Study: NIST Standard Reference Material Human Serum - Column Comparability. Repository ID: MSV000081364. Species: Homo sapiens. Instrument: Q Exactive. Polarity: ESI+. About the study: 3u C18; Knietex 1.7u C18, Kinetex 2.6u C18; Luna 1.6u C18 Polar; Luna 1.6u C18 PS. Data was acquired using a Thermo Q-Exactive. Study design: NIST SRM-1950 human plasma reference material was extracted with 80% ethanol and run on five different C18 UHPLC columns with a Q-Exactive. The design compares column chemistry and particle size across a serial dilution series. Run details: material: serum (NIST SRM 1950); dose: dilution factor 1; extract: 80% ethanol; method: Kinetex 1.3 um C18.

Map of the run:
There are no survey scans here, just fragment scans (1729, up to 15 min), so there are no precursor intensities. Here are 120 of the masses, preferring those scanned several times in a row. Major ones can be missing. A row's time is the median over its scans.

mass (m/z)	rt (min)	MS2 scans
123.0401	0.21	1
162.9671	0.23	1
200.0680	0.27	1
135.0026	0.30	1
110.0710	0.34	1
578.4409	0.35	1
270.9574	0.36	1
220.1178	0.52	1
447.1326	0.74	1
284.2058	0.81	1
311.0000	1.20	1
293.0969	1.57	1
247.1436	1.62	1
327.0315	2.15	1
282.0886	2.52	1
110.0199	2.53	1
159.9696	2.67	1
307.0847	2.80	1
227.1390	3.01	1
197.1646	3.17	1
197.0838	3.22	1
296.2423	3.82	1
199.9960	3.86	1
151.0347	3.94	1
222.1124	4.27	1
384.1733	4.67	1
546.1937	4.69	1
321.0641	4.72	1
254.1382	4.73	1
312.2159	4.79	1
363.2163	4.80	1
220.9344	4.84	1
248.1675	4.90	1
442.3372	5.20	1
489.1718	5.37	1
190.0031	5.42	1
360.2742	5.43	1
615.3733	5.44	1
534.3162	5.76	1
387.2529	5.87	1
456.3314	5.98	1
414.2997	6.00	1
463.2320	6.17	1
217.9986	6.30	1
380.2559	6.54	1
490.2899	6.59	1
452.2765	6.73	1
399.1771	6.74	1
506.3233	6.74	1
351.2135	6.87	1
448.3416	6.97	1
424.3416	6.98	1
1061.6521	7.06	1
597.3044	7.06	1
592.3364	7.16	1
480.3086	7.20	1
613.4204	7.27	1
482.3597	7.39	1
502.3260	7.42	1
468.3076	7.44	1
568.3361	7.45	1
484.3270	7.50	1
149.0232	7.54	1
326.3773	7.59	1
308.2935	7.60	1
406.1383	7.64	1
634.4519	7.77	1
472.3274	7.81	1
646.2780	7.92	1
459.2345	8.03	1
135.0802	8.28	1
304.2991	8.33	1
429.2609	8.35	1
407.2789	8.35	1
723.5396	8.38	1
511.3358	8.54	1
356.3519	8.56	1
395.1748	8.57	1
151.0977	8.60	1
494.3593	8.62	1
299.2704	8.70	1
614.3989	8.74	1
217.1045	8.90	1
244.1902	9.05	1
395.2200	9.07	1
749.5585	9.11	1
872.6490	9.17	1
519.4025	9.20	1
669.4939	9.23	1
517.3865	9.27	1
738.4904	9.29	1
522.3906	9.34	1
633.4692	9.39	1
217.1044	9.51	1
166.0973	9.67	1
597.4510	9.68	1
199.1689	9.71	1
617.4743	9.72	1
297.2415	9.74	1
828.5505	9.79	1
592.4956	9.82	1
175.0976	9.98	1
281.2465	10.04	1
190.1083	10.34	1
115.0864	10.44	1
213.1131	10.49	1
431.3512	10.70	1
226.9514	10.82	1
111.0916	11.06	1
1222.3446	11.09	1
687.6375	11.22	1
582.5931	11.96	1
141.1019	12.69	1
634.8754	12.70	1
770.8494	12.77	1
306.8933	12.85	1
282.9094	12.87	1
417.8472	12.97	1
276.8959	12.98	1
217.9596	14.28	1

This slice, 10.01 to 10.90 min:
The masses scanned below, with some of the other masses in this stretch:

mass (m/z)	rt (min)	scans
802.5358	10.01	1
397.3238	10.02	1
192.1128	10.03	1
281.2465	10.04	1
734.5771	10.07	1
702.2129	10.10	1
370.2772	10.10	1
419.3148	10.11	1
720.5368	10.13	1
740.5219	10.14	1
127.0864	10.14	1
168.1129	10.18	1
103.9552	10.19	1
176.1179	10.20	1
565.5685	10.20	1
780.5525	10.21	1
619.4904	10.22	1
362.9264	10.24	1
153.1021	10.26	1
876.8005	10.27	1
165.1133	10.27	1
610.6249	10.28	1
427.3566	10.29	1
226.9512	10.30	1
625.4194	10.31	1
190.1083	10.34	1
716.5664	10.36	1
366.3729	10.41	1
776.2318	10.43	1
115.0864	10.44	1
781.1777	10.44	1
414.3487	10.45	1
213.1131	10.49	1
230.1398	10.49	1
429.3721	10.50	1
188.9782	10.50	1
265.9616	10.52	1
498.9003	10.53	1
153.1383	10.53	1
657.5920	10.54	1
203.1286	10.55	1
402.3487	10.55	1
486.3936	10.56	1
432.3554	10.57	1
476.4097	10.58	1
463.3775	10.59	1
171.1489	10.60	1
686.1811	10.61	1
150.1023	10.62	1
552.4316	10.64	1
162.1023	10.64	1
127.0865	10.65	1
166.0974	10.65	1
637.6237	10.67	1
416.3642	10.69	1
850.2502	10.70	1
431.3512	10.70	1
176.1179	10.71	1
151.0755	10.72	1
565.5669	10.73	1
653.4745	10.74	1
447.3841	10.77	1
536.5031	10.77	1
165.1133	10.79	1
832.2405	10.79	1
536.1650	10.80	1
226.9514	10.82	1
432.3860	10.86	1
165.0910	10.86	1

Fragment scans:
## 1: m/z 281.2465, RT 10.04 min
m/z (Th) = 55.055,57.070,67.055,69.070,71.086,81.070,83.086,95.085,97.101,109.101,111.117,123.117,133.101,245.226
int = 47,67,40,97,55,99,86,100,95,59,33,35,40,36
The ion is C18H33O2+. Estimated probability 1.00. Class: Fatty Acyls.
Assigned peaks:
- m/z 55.055 C4H7+
- m/z 57.070 C4H9+
- m/z 67.055 C5H7+
- m/z 69.070 C5H9+
- m/z 71.086 C5H11+
- m/z 81.070 C6H9+
- m/z 83.086 C6H11+
- m/z 95.085 C7H11+
- m/z 97.101 C7H13+
- m/z 109.101 C8H13+
- m/z 111.117 C8H15+
- m/z 123.117 C9H15+
- m/z 133.101 C10H13+
- m/z 245.226 C18H29+ loss of 2 H2O

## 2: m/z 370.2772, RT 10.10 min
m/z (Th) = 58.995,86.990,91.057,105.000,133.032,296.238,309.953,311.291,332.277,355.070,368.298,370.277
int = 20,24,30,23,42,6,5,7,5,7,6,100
Candidate ion formulas, none certain: C21H40NO2S+ 0.51. Top candidate: [M+H]+ of C21H39NO2S. If C21H40NO2S+: assigned product ions: 133.032 C5H9O2S+, 105.000 C3H5O2S+, 91.057 C4H11S+, 86.990 C3H3OS+, 58.995 C2H3S+. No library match.

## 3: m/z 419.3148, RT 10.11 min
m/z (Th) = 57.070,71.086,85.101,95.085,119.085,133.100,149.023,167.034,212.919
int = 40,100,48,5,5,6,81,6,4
Precursor ion composition C26H43O4+; no structure assigned.
Assigned peaks:
- m/z 57.070 C4H9+
- m/z 71.086 C5H11+
- m/z 85.101 C6H13+
- m/z 95.085 C7H11+
- m/z 119.085 C9H11+
- m/z 133.100 C10H13+
- m/z 149.023 C8H5O3+
- m/z 167.034 C8H7O4+

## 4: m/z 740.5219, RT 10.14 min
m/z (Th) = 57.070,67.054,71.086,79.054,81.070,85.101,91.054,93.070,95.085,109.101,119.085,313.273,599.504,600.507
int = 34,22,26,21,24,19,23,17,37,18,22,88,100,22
Fragments are those of a phosphatidylethanolamine. Mass fits PE 36:4, C41H74NO8P, as [M+H]+. Sum composition; the individual chains are not resolved.
Assigned peaks:
- m/z 57.070 C4H9+
- m/z 67.054 C5H7+
- m/z 71.086 C5H11+
- m/z 79.054 C6H7+
- m/z 81.070 C6H9+
- m/z 85.101 C6H13+
- m/z 91.054 C7H7+
- m/z 93.070 C7H9+
- m/z 95.085 C7H11+
- m/z 109.101 C8H13+
- m/z 119.085 C9H11+
- m/z 313.273 C19H37O3+
- m/z 599.504 C39H67O4+

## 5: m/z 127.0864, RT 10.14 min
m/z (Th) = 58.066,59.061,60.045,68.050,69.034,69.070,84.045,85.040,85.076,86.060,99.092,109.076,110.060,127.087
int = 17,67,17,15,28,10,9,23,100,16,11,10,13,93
The ion is C6H11N2O+. Estimated probability 1.00.
Assigned peaks:
- m/z 58.066 C3H8N+ loss of C3H3NO
- m/z 59.061 C2H7N2+ loss of C4H4O
- m/z 60.045 C2H6NO+ loss of C4H5N
- m/z 68.050 C4H6N+ loss of C2H5NO
- m/z 69.034 C4H5O+ loss of C2H6N2
- m/z 69.070 C5H9+ loss of CH2N2O
- m/z 84.045 C4H6NO+ loss of C2H5N
- m/z 85.040 C3H5N2O+ loss of C3H6
- m/z 85.076 C4H9N2+ loss of C2H2O
- m/z 86.060 C4H8NO+ loss of C2H3N
- m/z 99.092 C5H11N2+ loss of CO
- m/z 109.076 C6H9N2+ loss of H2O
- m/z 110.060 C6H8NO+ loss of NH3
- m/z 127.087 precursor

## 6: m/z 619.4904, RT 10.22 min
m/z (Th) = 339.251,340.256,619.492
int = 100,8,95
Tentative composition C36H68NaO6+. Estimated probability 0.61.
Assigned peaks:
- m/z 339.251 C18H36NaO4+
- m/z 619.492 precursor

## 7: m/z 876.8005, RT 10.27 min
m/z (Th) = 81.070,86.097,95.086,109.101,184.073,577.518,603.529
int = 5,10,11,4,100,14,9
By mass alone: 95.086 C7H11+, 86.097 C5H12N+, 81.070 C6H9+. Formula: undetermined. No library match.

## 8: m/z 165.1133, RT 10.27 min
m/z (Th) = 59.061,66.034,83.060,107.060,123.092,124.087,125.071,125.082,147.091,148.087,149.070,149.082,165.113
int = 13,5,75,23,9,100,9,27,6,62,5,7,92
The ion is C8H13N4+. Estimated probability 1.00.
Assigned peaks:
- m/z 59.061 C2H7N2+
- m/z 66.034 C4H4N+ loss of C4H9N3
- m/z 83.060 C4H7N2+ loss of C4H6N2
- m/z 107.060 C6H7N2+ loss of C2H6N2
- m/z 123.092 C7H11N2+ loss of CH2N2
- m/z 124.087 C6H10N3+ loss of C2H3N
- m/z 125.082 C5H9N4+ loss of C3H4
- m/z 148.087 C8H10N3+ loss of NH3
- m/z 149.082 C7H9N4+ loss of CH4
- m/z 165.113 precursor

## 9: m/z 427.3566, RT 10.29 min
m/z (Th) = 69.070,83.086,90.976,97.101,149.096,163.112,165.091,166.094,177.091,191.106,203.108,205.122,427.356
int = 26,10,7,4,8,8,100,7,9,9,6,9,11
Tentatively CC(C)=CCCC(C)=CCCC(C)CCCC1(C)CCc2c(C)c(O)c(C)c(C)c2O1 or a related isomer (C29H46O2, [M+H]+). Estimated probability 0.52.
Structure candidates for C29H46O2 [M+H]+, most likely first:
- 30% CC(C)=CCCC(C)=CCCC(C)CCCC1(C)CCc2c(C)c(O)c(C)c(C)c2O1
- 70% other
Assigned peaks:
- m/z 69.070 C5H9+
- m/z 83.086 C6H11+
- m/z 97.101 C7H13+
- m/z 149.096 C10H13O+
- m/z 163.112 C11H15O+
- m/z 165.091 C10H13O2+
- m/z 177.091 C11H13O2+
- m/z 191.106 C12H15O2+
- m/z 203.108 C13H15O2+
- m/z 205.122 C13H17O2+
- m/z 427.356 precursor

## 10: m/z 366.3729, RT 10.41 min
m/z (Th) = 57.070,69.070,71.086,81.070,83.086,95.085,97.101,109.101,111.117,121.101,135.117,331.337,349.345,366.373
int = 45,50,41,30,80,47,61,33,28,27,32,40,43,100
C24H48NO+; most likely C24H47NO as [M+H]+. No structure assigned. Estimated probability 0.95. Class: Fatty Acyls.
Assigned peaks:
- m/z 57.070 C4H9+
- m/z 69.070 C5H9+
- m/z 71.086 C5H11+
- m/z 81.070 C6H9+
- m/z 83.086 C6H11+
- m/z 95.085 C7H11+
- m/z 97.101 C7H13+
- m/z 109.101 C8H13+
- m/z 111.117 C8H15+
- m/z 121.101 C9H13+
- m/z 135.117 C10H15+
- m/z 331.337 C24H43+ loss of H2O + NH3
- m/z 349.345 C24H45O+ loss of NH3
- m/z 366.373 precursor

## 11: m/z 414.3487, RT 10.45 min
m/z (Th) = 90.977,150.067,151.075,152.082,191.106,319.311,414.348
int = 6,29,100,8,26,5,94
Candidate ion formulas, none certain: C24H49NO2P+ 0.14. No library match.

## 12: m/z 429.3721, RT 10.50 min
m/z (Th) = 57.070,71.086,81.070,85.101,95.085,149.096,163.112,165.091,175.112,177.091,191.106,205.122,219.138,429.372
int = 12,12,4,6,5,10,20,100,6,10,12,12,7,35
The ion is C29H49O2+. Estimated probability 0.99.
Assigned peaks:
- m/z 57.070 C4H9+
- m/z 71.086 C5H11+
- m/z 81.070 C6H9+
- m/z 85.101 C6H13+
- m/z 95.085 C7H11+
- m/z 149.096 C10H13O+
- m/z 163.112 C11H15O+
- m/z 165.091 C10H13O2+
- m/z 175.112 C12H15O+
- m/z 177.091 C11H13O2+
- m/z 191.106 C12H15O2+
- m/z 205.122 C13H17O2+
- m/z 219.138 C14H19O2+
- m/z 429.372 precursor

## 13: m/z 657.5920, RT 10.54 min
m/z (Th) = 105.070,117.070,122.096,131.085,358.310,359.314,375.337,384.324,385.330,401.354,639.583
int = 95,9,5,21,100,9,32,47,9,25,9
Tentative composition C42H77N2O3+. Estimated probability 0.65.
Assigned peaks:
- m/z 105.070 C8H9+
- m/z 117.070 C9H9+
- m/z 122.096 C8H12N+
- m/z 131.085 C10H11+
- m/z 358.310 C24H40NO+
- m/z 375.337 C24H43N2O+
- m/z 384.324 C26H42NO+
- m/z 401.354 C26H45N2O+
- m/z 639.583 C42H75N2O2+ loss of H2O

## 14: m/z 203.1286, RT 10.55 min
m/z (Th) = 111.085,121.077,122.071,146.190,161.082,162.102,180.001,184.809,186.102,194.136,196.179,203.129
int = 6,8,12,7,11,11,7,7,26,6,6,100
Tentative composition C11H15N4+. Estimated probability 0.85.
Assigned peaks:
- m/z 121.077 C7H9N2+ loss of C4H6N2
- m/z 122.071 C6H8N3+ loss of C5H7N
- m/z 161.082 C8H9N4+ loss of C3H6
- m/z 162.102 C9H12N3+ loss of C2H3N
- m/z 186.102 C11H12N3+ loss of NH3
- m/z 203.129 precursor

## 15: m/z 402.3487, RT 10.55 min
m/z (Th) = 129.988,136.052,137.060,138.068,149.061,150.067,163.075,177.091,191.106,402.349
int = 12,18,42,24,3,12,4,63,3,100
Candidate ion formulas, none certain: C23H49NO2P+ 0.10. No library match.

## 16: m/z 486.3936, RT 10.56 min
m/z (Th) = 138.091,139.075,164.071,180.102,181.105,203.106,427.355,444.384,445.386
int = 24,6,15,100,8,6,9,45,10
The ion is C31H52NO3+. Estimated probability 0.98.
Assigned peaks:
- m/z 138.091 C8H12NO+
- m/z 139.075 C8H11O2+
- m/z 164.071 C9H10NO2+
- m/z 180.102 C10H14NO2+
- m/z 203.106 C13H15O2+
- m/z 444.384 C29H50NO2+ loss of C2H2O

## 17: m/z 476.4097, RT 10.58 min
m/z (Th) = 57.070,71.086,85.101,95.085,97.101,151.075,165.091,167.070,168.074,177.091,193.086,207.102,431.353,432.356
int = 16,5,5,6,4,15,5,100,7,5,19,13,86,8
Tentative composition C30H54NO3+. Estimated probability 0.60.
Assigned peaks:
- m/z 57.070 C4H9+
- m/z 71.086 C5H11+
- m/z 85.101 C6H13+
- m/z 95.085 C7H11+
- m/z 97.101 C7H13+
- m/z 151.075 C9H11O2+
- m/z 165.091 C10H13O2+
- m/z 167.070 C9H11O3+
- m/z 177.091 C11H13O2+
- m/z 193.086 C11H13O3+
- m/z 207.102 C12H15O3+
- m/z 431.353 C28H47O3+ loss of C2H7N

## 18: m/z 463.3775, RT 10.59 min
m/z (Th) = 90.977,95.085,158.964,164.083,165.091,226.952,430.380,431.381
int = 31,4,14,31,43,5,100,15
Tentative composition C29H51O4+.

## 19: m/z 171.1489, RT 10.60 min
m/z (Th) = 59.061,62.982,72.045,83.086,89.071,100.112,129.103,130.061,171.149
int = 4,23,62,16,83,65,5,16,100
C9H19N2O+; most likely C9H18N2O as [M+H]+. No structure assigned. Estimated probability 0.95.
Assigned peaks:
- m/z 59.061 C2H7N2+
- m/z 72.045 C3H6NO+ loss of C6H13N
- m/z 83.086 C6H11+ loss of C3H8N2O
- m/z 89.071 C3H9N2O+ loss of C6H10
- m/z 100.112 C6H14N+ loss of C3H5NO
- m/z 129.103 C6H13N2O+ loss of C3H6
- m/z 171.149 precursor

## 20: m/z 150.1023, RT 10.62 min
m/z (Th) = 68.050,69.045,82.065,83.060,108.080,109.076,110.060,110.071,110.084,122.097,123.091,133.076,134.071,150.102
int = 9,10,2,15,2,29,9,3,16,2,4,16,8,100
The ion is C8H12N3+. Estimated probability 1.00.
Assigned peaks:
- m/z 68.050 C4H6N+ loss of C4H6N2
- m/z 69.045 C3H5N2+ loss of C5H7N
- m/z 82.065 C5H8N+ loss of C3H4N2
- m/z 83.060 C4H7N2+ loss of C4H5N
- m/z 108.080 C7H10N+ loss of CH2N2
- m/z 109.076 C6H9N2+ loss of C2H3N
- m/z 110.071 C5H8N3+ loss of C3H4
- m/z 123.091 C7H11N2+ loss of HCN
- m/z 133.076 C8H9N2+ loss of NH3
- m/z 134.071 C7H8N3+ loss of CH4
- m/z 150.102 precursor

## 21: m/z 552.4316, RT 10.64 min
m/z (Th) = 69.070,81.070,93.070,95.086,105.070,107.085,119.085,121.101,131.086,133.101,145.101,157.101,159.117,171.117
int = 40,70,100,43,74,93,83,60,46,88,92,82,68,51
By mass alone: 171.117 C13H15+, 159.117 C12H15+, 157.101 C12H13+, 145.101 C11H13+, 133.101 C10H13+, 131.086 C10H11+, 121.101 C9H13+, 119.085 C9H11+, 107.085 C8H11+, 105.070 C8H9+, 95.086 C7H11+, 93.070 C7H9+, 81.070 C6H9+, 69.070 C5H9+. Formula: undetermined. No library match.

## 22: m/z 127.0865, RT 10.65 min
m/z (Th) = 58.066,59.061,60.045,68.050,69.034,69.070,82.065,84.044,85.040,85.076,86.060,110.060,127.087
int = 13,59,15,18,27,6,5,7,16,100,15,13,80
The ion is C6H11N2O+. Estimated probability 1.00.
Assigned peaks:
- m/z 58.066 C3H8N+ loss of C3H3NO
- m/z 59.061 C2H7N2+ loss of C4H4O
- m/z 60.045 C2H6NO+ loss of C4H5N
- m/z 68.050 C4H6N+ loss of C2H5NO
- m/z 69.034 C4H5O+ loss of C2H6N2
- m/z 69.070 C5H9+ loss of CH2N2O
- m/z 82.065 C5H8N+ loss of CH3NO
- m/z 84.044 C4H6NO+ loss of C2H5N
- m/z 85.040 C3H5N2O+ loss of C3H6
- m/z 85.076 C4H9N2+ loss of C2H2O
- m/z 86.060 C4H8NO+ loss of C2H3N
- m/z 110.060 C6H8NO+ loss of NH3
- m/z 127.087 precursor

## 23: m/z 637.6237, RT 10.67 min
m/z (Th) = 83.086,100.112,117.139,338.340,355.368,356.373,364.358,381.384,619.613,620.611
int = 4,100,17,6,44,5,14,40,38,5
C40H81N2O3+; most likely C40H80N2O3 as [M+H]+. No structure assigned. Estimated probability 0.97.
Assigned peaks:
- m/z 83.086 C6H11+
- m/z 100.112 C6H14N+
- m/z 117.139 C6H17N2+
- m/z 338.340 C22H44NO+
- m/z 355.368 C22H47N2O+
- m/z 364.358 C24H46NO+
- m/z 381.384 C24H49N2O+
- m/z 619.613 C40H79N2O2+ loss of H2O

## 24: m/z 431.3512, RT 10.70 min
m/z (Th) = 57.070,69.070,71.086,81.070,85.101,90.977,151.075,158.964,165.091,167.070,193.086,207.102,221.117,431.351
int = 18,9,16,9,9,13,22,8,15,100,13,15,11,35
The ion is C28H47O3+. Estimated probability 0.99.
Assigned peaks:
- m/z 57.070 C4H9+
- m/z 69.070 C5H9+
- m/z 71.086 C5H11+
- m/z 81.070 C6H9+
- m/z 85.101 C6H13+
- m/z 151.075 C9H11O2+
- m/z 165.091 C10H13O2+
- m/z 167.070 C9H11O3+
- m/z 193.086 C11H13O3+
- m/z 207.102 C12H15O3+
- m/z 221.117 C13H17O3+
- m/z 431.351 precursor

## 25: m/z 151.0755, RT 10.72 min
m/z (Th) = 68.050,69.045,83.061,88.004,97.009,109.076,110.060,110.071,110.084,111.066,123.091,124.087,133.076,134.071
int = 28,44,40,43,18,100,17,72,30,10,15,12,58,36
By mass alone: 134.071 C7H8N3+, 110.071 C5H8N3+, 110.060 C6H8NO+, 109.076 C6H9N2+, 83.061 C4H7N2+. Formula: undetermined. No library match.

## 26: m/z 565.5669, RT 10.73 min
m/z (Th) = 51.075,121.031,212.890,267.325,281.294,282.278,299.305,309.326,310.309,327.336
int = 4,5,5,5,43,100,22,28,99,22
Likely N-[2-(hexadecanoylamino)ethyl]octadecanamide, CCCCCCCCCCCCCCCCCC(=O)NCCNC(=O)CCCCCCCCCCCCCCC or a close isomer (C36H72N2O2, [M+H]+). Estimated probability 0.73.
Assigned peaks:
- m/z 281.294 C18H37N2+
- m/z 282.278 C18H36NO+
- m/z 299.305 C18H39N2O+
- m/z 309.326 C20H41N2+
- m/z 310.309 C20H40NO+
- m/z 327.336 C20H43N2O+

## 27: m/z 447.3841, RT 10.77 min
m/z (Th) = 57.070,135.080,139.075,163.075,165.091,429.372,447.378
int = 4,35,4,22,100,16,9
The ion is C29H51O3+. Estimated probability 1.00.
Assigned peaks:
- m/z 57.070 C4H9+
- m/z 135.080 C9H11O+
- m/z 139.075 C8H11O2+
- m/z 163.075 C10H11O2+
- m/z 165.091 C10H13O2+
- m/z 429.372 C29H49O2+ loss of H2O
- m/z 447.378 precursor

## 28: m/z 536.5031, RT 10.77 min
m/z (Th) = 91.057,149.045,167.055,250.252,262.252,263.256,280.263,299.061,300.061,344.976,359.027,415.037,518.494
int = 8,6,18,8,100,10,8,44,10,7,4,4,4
Tentative composition C34H66NO3+. Another ion of the same compound would help confirm this. Estimated probability 0.69.
Assigned peaks:
- m/z 250.252 C17H32N+
- m/z 262.252 C18H32N+
- m/z 280.263 C18H34NO+
- m/z 518.494 C34H64NO2+ loss of H2O

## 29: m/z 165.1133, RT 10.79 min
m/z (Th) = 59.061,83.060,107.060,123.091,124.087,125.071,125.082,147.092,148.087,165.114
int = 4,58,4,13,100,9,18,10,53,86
The ion is C8H13N4+. Estimated probability 1.00.
Assigned peaks:
- m/z 59.061 C2H7N2+
- m/z 83.060 C4H7N2+ loss of C4H6N2
- m/z 107.060 C6H7N2+ loss of C2H6N2
- m/z 123.091 C7H11N2+ loss of CH2N2
- m/z 124.087 C6H10N3+ loss of C2H3N
- m/z 125.082 C5H9N4+ loss of C3H4
- m/z 148.087 C8H10N3+ loss of NH3
- m/z 165.114 precursor

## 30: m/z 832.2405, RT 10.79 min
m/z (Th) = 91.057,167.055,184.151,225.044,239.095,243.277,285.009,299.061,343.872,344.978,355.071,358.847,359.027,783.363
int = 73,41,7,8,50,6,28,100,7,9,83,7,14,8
Likely siloxane background ion. Estimated probability 0.95.

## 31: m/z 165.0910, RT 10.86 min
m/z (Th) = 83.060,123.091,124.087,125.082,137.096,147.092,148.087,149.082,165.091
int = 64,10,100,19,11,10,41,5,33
Tentative composition C10H13O2+. This spectrum alone may not be enough to confirm it.

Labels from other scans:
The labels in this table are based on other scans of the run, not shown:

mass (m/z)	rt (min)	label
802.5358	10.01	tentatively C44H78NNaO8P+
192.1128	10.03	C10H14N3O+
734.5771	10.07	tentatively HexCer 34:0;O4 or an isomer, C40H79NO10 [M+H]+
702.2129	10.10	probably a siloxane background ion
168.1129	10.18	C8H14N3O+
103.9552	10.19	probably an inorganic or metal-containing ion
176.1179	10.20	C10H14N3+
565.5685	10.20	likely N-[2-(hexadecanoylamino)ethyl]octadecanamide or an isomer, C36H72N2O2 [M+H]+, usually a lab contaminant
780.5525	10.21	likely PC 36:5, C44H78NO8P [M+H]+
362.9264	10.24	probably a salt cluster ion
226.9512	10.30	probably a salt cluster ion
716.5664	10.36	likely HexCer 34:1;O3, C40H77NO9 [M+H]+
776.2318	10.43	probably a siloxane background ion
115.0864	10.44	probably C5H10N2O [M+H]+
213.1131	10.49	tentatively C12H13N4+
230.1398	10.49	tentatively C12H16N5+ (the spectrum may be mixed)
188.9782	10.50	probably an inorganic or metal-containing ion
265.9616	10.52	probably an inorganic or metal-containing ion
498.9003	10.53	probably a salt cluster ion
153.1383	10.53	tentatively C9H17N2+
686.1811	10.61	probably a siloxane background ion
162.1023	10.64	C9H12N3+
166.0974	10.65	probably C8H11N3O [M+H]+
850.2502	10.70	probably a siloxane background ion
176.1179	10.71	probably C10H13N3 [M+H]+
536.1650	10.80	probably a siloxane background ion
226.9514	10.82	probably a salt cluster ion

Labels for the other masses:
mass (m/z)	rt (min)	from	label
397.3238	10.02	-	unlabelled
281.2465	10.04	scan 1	C18H33O2+
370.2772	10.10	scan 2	unlabelled
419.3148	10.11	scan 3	C26H43O4+
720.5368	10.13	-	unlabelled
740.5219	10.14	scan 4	PE 36:4, C41H74NO8P [M+H]+
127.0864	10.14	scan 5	C6H11N2O+
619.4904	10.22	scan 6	tentatively C36H68NaO6+
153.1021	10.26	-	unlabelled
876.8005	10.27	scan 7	unlabelled
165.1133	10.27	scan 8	C8H13N4+
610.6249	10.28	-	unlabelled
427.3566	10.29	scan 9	tentatively CC(C)=CCCC(C)=CCCC(C)CCCC1(C)CCc2c(C)c(O)c(C)c(C)c2O1 or an isomer, C29H46O2 [M+H]+
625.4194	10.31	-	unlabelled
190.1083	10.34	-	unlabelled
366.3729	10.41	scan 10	probably C24H47NO [M+H]+
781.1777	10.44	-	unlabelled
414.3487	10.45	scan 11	unlabelled
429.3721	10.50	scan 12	C29H49O2+
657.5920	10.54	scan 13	tentatively C42H77N2O3+
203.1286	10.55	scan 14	tentatively C11H15N4+
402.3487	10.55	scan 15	unlabelled
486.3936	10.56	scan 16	C31H52NO3+
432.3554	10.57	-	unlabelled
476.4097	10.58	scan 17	tentatively C30H54NO3+
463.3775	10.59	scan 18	tentatively C29H51O4+
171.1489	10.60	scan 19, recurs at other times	probably C9H18N2O [M+H]+ (perhaps background, or a peak's tail)
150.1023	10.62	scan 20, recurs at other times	C8H12N3+ (perhaps background, or a peak's tail)
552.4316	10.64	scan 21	unlabelled
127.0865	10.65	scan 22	C6H11N2O+
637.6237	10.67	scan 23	probably C40H80N2O3 [M+H]+
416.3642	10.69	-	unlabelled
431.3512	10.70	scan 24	C28H47O3+
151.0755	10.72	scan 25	unlabelled
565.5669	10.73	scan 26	likely N-[2-(hexadecanoylamino)ethyl]octadecanamide or an isomer, C36H72N2O2 [M+H]+, usually a lab contaminant
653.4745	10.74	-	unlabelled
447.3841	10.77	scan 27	C29H51O3+
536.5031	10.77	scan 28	tentatively C34H66NO3+
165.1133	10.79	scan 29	C8H13N4+
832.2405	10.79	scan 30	probably a siloxane background ion
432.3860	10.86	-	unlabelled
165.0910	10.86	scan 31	tentatively C10H13O2+